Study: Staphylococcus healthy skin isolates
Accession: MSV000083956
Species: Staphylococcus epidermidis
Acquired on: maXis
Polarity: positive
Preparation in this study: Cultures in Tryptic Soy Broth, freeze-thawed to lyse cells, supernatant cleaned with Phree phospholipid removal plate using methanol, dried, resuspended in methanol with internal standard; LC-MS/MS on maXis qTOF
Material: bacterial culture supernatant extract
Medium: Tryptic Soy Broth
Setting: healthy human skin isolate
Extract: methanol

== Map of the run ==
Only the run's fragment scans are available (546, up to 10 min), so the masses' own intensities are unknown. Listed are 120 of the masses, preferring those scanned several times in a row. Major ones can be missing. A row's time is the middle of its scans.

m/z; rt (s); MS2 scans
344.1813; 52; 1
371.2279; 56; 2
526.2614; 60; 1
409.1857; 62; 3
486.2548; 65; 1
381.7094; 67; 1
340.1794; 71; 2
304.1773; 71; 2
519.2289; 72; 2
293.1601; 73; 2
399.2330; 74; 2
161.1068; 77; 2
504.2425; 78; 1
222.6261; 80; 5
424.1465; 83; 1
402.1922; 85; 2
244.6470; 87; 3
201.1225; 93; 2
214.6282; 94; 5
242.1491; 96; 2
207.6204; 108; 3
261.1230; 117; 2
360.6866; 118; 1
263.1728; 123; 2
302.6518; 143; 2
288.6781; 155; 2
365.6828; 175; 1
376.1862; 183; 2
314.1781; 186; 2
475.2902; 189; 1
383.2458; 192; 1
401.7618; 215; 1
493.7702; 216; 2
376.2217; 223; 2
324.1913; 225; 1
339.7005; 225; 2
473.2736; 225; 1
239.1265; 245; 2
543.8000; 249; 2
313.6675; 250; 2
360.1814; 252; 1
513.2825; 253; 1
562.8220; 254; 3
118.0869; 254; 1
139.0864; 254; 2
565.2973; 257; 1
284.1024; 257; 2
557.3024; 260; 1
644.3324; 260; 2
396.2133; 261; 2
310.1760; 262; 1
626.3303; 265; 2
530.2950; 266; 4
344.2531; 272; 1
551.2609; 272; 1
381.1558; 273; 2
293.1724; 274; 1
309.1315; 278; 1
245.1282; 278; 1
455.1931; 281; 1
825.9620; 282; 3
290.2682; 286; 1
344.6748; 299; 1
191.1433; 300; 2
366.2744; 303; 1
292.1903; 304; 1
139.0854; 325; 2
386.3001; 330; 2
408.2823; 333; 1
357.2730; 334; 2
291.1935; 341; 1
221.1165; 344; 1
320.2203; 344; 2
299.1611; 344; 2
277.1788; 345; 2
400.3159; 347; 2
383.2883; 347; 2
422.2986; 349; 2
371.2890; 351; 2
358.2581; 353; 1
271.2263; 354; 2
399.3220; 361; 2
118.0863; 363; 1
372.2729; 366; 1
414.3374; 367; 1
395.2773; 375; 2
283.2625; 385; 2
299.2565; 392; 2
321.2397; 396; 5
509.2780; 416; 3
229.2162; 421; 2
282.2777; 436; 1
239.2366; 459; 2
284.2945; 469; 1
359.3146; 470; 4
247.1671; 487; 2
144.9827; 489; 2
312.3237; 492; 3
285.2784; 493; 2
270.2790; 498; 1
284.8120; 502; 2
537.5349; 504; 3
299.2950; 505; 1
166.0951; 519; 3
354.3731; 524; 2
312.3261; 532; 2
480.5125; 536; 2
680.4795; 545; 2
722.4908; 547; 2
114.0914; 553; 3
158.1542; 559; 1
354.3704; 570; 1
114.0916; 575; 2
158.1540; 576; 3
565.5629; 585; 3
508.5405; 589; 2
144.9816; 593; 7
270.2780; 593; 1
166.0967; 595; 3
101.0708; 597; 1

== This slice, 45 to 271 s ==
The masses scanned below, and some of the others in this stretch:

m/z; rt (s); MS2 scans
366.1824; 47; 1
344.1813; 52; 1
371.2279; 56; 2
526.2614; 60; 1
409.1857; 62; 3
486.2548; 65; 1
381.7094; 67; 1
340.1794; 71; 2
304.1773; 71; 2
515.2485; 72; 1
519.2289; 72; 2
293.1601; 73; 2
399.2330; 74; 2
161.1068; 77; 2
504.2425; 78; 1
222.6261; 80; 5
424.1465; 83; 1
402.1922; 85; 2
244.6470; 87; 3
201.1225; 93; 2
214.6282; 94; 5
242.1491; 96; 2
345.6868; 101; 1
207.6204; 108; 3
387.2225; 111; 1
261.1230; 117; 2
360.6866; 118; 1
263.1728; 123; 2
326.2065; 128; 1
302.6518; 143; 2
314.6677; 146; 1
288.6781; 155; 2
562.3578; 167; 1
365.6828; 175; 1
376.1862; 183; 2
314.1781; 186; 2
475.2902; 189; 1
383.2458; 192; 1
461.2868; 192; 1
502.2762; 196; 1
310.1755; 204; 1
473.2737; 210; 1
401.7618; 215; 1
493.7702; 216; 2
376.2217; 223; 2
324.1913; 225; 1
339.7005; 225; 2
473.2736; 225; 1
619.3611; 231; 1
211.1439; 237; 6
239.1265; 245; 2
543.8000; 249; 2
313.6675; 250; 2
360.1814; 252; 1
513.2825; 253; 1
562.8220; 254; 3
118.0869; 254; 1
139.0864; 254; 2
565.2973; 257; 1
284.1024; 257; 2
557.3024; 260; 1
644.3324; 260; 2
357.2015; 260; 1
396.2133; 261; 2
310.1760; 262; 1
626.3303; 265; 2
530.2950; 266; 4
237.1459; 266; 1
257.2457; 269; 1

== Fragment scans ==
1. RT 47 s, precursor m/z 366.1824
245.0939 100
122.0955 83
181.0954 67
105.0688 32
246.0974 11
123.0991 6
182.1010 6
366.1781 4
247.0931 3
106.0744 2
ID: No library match. Ranked ion formulas (unconfirmed): C18H28N3O3S+ 0.12.

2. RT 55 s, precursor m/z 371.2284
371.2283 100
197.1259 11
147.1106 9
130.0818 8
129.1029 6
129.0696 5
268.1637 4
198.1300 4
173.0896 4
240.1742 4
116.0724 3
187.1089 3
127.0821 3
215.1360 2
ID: Ion formula probably C17H31N4O5+. This scan alone may not settle the call.
Peak formulas, by exact mass: 129.0696 C10H9+; 129.1029 C6H13N2O+; 187.1089 C8H15N2O3+ loss of C9H16N2O2; 268.1637 C13H22N3O3+ loss of C4H9NO2; 371.2283 C17H31N4O5+ (precursor)

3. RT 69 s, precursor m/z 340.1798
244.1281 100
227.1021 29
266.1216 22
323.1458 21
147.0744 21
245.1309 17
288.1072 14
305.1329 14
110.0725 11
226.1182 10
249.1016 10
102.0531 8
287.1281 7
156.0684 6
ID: Ion formula probably C18H22N5O2+. This scan alone may not settle the call. Some main peaks are unassigned, so the spectrum may be mixed.

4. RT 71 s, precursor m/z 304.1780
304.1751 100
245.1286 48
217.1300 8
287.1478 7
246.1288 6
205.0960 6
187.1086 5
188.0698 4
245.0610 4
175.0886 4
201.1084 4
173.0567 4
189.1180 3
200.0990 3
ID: Ion formula probably C15H22N5O2+. This scan alone may not settle the call.
Possible structures for C15H21N5O2 [M+H]+ (probability): N=C(N)NCCCC1NC(=O)C(Cc2ccccc2)NC1=O: 0.40; other: 0.60
Peak formulas, by exact mass: 188.0698 C11H10NO2+ loss of C4H12N4; 205.0960 C11H13N2O2+ loss of C4H9N3; 245.1286 C14H17N2O2+ loss of CH5N3; 287.1478 C15H19N4O2+ loss of NH3; 304.1751 C15H22N5O2+ (precursor)

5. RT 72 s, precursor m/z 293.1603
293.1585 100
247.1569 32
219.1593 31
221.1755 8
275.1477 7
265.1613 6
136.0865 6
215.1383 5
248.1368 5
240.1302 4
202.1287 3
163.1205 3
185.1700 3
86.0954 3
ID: Ion formula probably C14H21N4O3+. This scan alone may not settle the call.
Peak formulas, by exact mass: 86.0954 C5H12N+; 136.0865 C7H10N3+ loss of C7H11NO3; 215.1383 C10H19N2O3+ loss of C4H2N2; 219.1593 C12H19N4+ loss of C2H2O3; 221.1755 C12H21N4+ loss of C2O3; 247.1569 C13H19N4O+ loss of CH2O2; 248.1368 C13H18N3O2+ loss of CH3NO; 275.1477 C14H19N4O2+ loss of H2O; 293.1585 C14H21N4O3+ (precursor)

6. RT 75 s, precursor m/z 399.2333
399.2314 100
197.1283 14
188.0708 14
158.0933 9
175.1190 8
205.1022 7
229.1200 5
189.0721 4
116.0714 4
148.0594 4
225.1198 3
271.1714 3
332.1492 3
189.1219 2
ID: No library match. No formula scored well. Fragments with one fitting formula: 116.0714 C5H10NO2+.

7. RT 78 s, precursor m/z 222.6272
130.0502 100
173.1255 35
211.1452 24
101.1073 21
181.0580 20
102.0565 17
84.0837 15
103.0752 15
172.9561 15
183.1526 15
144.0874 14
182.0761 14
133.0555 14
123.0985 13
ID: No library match. No formula scored well.

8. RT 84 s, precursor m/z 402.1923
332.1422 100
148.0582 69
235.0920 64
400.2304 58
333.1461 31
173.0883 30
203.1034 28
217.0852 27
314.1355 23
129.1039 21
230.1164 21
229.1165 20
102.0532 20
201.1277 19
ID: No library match. No formula scored well. Fragments with one fitting formula: 129.1039 C6H13N2O+, 102.0532 C4H8NO2+.

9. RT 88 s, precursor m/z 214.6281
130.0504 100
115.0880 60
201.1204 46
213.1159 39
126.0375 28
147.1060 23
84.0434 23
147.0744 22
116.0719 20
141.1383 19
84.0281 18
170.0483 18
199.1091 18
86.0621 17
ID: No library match. No formula scored well.

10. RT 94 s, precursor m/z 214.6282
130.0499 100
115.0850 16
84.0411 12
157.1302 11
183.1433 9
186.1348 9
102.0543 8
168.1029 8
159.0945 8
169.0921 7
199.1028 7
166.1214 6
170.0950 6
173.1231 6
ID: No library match. No formula scored well.

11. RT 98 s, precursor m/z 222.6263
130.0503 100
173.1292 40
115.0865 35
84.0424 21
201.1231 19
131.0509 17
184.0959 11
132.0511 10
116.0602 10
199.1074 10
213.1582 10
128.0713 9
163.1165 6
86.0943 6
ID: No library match. No formula scored well.

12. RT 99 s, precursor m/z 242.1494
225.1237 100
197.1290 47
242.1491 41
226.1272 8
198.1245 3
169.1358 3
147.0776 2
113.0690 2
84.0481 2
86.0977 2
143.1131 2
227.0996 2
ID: [M+H]+ of C11H19N3O3; probably CC(C)CC1NC(=O)C(CCC(N)=O)NC1=O or a near isomer.
Peak formulas, by exact mass: 197.1290 C10H17N2O2+ loss of CH3NO; 225.1237 C11H17N2O3+ loss of NH3; 242.1491 C11H20N3O3+ (precursor)

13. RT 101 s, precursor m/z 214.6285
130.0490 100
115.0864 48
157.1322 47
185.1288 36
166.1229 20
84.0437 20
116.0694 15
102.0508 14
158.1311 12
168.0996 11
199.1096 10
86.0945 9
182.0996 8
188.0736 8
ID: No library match. No formula scored well.

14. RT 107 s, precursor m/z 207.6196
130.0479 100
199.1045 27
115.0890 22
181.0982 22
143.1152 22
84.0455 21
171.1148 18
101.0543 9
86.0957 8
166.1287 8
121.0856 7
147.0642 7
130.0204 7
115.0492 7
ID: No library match. No formula scored well.

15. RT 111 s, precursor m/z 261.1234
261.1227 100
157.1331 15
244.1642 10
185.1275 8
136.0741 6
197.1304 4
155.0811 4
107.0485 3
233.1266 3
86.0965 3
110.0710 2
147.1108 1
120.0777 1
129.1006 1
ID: Composition C14H17N2O3+; not identified further.

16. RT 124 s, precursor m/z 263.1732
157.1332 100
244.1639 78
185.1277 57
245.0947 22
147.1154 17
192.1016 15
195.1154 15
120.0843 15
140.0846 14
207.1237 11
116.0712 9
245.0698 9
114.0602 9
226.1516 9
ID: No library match. No formula scored well. Neutral losses: C6H6 to 185.1277. Fragments with one fitting formula: 116.0712 C5H10NO2+.

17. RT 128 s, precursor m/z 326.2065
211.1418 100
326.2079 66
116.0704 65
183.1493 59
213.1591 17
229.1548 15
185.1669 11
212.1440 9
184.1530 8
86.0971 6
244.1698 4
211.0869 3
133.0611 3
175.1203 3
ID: Likely formula C16H27N3O4 ([M+H]+, ion C16H28N3O4+).
Possible structures for C16H27N3O4 [M+H]+ (probability): Pro-Ile-Pro, CCC(C)C(NC(=O)C1CCCN1)C(=O)N1CCCC1C(=O)O: 0.22; Pro-Leu-Pro, CC(C)CC(NC(=O)C1CCCN1)C(=O)N1CCCC1C(=O)O: 0.11; Ile-Pro-Pro, CCC(C)C(N)C(=O)N1CCCC1C(=O)N1CCCC1C(=O)O: 0.07; other: 0.60
Peak formulas, by exact mass: 86.0971 C5H12N+; 116.0704 C5H10NO2+; 183.1493 C10H19N2O+ loss of C6H9NO3; 211.1418 C11H19N2O2+ loss of C5H9NO2; 213.1591 C11H21N2O2+ loss of C5H7NO2; 229.1548 C11H21N2O3+ loss of C5H7NO; 326.2079 C16H28N3O4+ (precursor)

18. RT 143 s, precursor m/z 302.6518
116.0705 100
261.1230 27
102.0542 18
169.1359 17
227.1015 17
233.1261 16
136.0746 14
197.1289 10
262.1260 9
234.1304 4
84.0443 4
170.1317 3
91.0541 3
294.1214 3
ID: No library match. No formula scored well. Fragments with one fitting formula: 102.0542 C4H8NO2+.

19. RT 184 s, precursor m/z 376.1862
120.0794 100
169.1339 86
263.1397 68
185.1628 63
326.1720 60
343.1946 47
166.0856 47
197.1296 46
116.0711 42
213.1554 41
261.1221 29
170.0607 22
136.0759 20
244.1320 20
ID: Likely formula C19H25N3O5 ([M+H]+, ion C19H26N3O5+).
Peak formulas, by exact mass: 116.0711 C5H10NO2+; 120.0794 C8H10N+; 136.0759 C8H10NO+; 166.0856 C9H12NO2+; 169.1339 C9H17N2O+; 170.0607 C11H8NO+; 185.1628 C10H21N2O+ loss of C9H5NO4; 197.1296 C10H17N2O2+ loss of C9H9NO3; 244.1320 C15H18NO2+ loss of C4H8N2O3; 261.1221 C14H17N2O3+ loss of C5H9NO2; 263.1397 C14H19N2O3+ loss of C5H7NO2; 326.1720 C15H24N3O5+ loss of C4H2

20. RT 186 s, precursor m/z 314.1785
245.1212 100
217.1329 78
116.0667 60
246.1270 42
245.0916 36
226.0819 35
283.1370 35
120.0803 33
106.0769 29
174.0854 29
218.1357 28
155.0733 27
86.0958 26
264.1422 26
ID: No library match. No formula scored well. Neutral losses: CH5N to 283.1370. Fragments with one fitting formula: 86.0958 C5H12N+.

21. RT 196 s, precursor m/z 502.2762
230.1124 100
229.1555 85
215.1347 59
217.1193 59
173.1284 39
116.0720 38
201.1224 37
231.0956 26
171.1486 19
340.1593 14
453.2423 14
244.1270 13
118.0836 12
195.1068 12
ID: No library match. No formula scored well. Fragments with one fitting formula: 116.0720 C5H10NO2+.

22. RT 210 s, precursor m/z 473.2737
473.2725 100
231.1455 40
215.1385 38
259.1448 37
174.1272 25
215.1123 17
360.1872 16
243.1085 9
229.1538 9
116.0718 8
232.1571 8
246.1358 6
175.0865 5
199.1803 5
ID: Ion formula probably C25H37N4O5+.
Peak formulas, by exact mass: 116.0718 C5H10NO2+; 174.1272 C12H16N+; 175.0865 C10H11N2O+; 199.1803 C11H23N2O+; 215.1123 C8H15N4O3+; 215.1385 C10H19N2O3+; 229.1538 C11H21N2O3+; 231.1455 C9H19N4O3+; 243.1085 C9H15N4O4+; 360.1872 C19H26N3O4+ loss of C6H11NO; 473.2725 C25H37N4O5+ (precursor)

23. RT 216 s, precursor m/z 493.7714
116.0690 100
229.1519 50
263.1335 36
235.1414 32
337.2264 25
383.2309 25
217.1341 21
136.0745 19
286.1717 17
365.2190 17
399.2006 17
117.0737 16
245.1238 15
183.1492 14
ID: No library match. No formula scored well. Fragments with one fitting formula: 116.0690 C5H10NO2+.

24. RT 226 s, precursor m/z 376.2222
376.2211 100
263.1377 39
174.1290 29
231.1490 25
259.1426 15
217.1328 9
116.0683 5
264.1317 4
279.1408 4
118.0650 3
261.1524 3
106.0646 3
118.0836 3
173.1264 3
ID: Ion formula probably C20H30N3O4+.
Peak formulas, by exact mass: 106.0646 C7H8N+; 118.0650 C8H8N+; 173.1264 C8H17N2O2+; 174.1290 C12H16N+; 217.1328 C13H17N2O+ loss of C7H13NO3; 231.1490 C14H19N2O+ loss of C6H11NO3; 259.1426 C15H19N2O2+ loss of C5H11NO2; 263.1377 C14H19N2O3+ loss of C6H11NO; 264.1317 C13H18N3O3+ loss of C7H12O; 279.1408 C19H19O2+; 376.2211 C20H30N3O4+ (precursor)

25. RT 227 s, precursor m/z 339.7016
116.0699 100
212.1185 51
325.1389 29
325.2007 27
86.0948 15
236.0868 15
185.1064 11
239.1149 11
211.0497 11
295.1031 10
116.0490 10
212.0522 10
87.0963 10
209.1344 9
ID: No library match. No formula scored well. Fragments with one fitting formula: 116.0699 C5H10NO2+, 86.0948 C5H12N+.

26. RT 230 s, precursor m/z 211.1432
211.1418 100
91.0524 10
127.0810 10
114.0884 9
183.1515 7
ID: Composition C11H19N2O2+; not identified further. This scan alone may not settle the call.

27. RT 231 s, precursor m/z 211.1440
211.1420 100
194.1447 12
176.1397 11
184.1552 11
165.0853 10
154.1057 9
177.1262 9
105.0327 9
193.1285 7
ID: Ion formula probably C11H19N2O2+. This scan alone may not settle the call.

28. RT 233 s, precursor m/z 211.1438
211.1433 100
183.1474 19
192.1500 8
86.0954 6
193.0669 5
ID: Likely formula C11H18N2O2 ([M+H]+, ion C11H19N2O2+).
Possible structures for C11H18N2O2 [M+H]+ (probability): Cyclo(proline-leucine), CC(C)CC1NC(=O)C2CCCN2C1=O: 0.36; other: 0.64
Peak formulas, by exact mass: 86.0954 C5H12N+ loss of C6H7NO2; 183.1474 C10H19N2O+ loss of CO; 211.1433 C11H19N2O2+ (precursor)

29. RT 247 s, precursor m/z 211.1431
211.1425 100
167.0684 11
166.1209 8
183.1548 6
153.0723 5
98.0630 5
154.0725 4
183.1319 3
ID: Composition C11H19N2O2+; not identified further. This scan alone may not settle the call.

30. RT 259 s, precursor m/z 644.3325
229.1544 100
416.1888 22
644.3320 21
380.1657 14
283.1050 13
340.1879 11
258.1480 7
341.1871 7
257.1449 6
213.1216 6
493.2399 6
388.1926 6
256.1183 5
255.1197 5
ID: Ion formula probably C31H46N7O8+. Another ion of the same compound would help confirm this.
Peak formulas, by exact mass: 229.1544 C11H21N2O3+; 257.1449 C7H21N4O6+; 644.3320 C31H46N7O8+ (precursor)

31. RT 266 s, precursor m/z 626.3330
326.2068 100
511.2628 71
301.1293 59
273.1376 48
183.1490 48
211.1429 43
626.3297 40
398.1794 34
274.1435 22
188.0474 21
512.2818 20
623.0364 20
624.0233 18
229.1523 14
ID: Likely formula C31H43N7O7 ([M+H]+, ion C31H44N7O7+). This scan alone may not settle the call.
Peak formulas, by exact mass: 183.1490 C10H19N2O+; 211.1429 C11H19N2O2+; 229.1523 C11H21N2O3+; 626.3297 C31H44N7O7+ (precursor)

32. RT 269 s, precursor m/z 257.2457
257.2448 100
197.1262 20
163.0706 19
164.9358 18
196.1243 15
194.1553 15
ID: Ion formula probably C16H33O2+. This scan alone may not settle the call.

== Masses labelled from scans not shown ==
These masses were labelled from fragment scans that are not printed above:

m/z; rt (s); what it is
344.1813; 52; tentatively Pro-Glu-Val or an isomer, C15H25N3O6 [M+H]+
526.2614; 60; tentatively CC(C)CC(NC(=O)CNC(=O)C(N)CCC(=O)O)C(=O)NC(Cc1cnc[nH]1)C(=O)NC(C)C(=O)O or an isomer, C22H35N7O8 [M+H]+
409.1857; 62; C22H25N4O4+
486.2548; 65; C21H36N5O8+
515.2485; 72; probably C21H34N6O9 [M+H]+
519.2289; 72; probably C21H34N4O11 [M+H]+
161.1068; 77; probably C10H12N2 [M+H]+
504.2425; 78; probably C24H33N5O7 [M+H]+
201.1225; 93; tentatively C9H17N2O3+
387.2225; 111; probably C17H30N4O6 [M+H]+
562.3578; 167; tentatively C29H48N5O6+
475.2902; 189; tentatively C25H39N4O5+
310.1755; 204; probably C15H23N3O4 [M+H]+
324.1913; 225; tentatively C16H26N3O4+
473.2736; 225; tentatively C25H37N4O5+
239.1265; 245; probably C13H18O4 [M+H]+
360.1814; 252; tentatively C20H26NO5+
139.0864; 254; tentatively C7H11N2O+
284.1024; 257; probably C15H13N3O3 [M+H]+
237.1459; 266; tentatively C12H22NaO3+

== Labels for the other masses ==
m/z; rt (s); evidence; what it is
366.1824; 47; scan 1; unassigned
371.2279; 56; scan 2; tentatively C17H31N4O5+
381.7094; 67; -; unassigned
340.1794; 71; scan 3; tentatively C18H22N5O2+ (the spectrum may be mixed)
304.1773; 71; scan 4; tentatively C15H22N5O2+
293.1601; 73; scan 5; tentatively C14H21N4O3+
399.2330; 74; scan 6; unassigned
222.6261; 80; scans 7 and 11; unassigned
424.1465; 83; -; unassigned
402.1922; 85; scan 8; unassigned
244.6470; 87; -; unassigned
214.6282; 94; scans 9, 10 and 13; unassigned
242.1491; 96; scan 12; likely CC(C)CC1NC(=O)C(CCC(N)=O)NC1=O or an isomer, C11H19N3O3 [M+H]+
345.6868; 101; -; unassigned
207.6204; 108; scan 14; unassigned
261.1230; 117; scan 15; probably C14H17N2O3+
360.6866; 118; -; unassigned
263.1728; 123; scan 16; unassigned
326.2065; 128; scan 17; probably C16H27N3O4 [M+H]+
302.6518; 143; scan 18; unassigned
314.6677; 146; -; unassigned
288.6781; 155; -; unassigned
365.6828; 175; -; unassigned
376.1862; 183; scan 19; probably C19H25N3O5 [M+H]+
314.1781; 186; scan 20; unassigned
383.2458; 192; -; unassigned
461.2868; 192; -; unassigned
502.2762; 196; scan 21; unassigned
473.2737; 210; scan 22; tentatively C25H37N4O5+
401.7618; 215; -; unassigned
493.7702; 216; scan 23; unassigned
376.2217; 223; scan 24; tentatively C20H30N3O4+
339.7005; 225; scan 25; unassigned
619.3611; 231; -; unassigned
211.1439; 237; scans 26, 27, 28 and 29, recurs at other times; probably C11H18N2O2 [M+H]+ (perhaps background, or a peak's tail)
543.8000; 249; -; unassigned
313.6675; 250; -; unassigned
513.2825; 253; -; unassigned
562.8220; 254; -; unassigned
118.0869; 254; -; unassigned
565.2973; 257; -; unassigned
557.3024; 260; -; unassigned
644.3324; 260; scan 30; tentatively C31H46N7O8+
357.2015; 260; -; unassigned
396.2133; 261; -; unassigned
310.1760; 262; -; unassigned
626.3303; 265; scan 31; probably C31H43N7O7 [M+H]+
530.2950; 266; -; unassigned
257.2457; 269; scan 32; tentatively C16H33O2+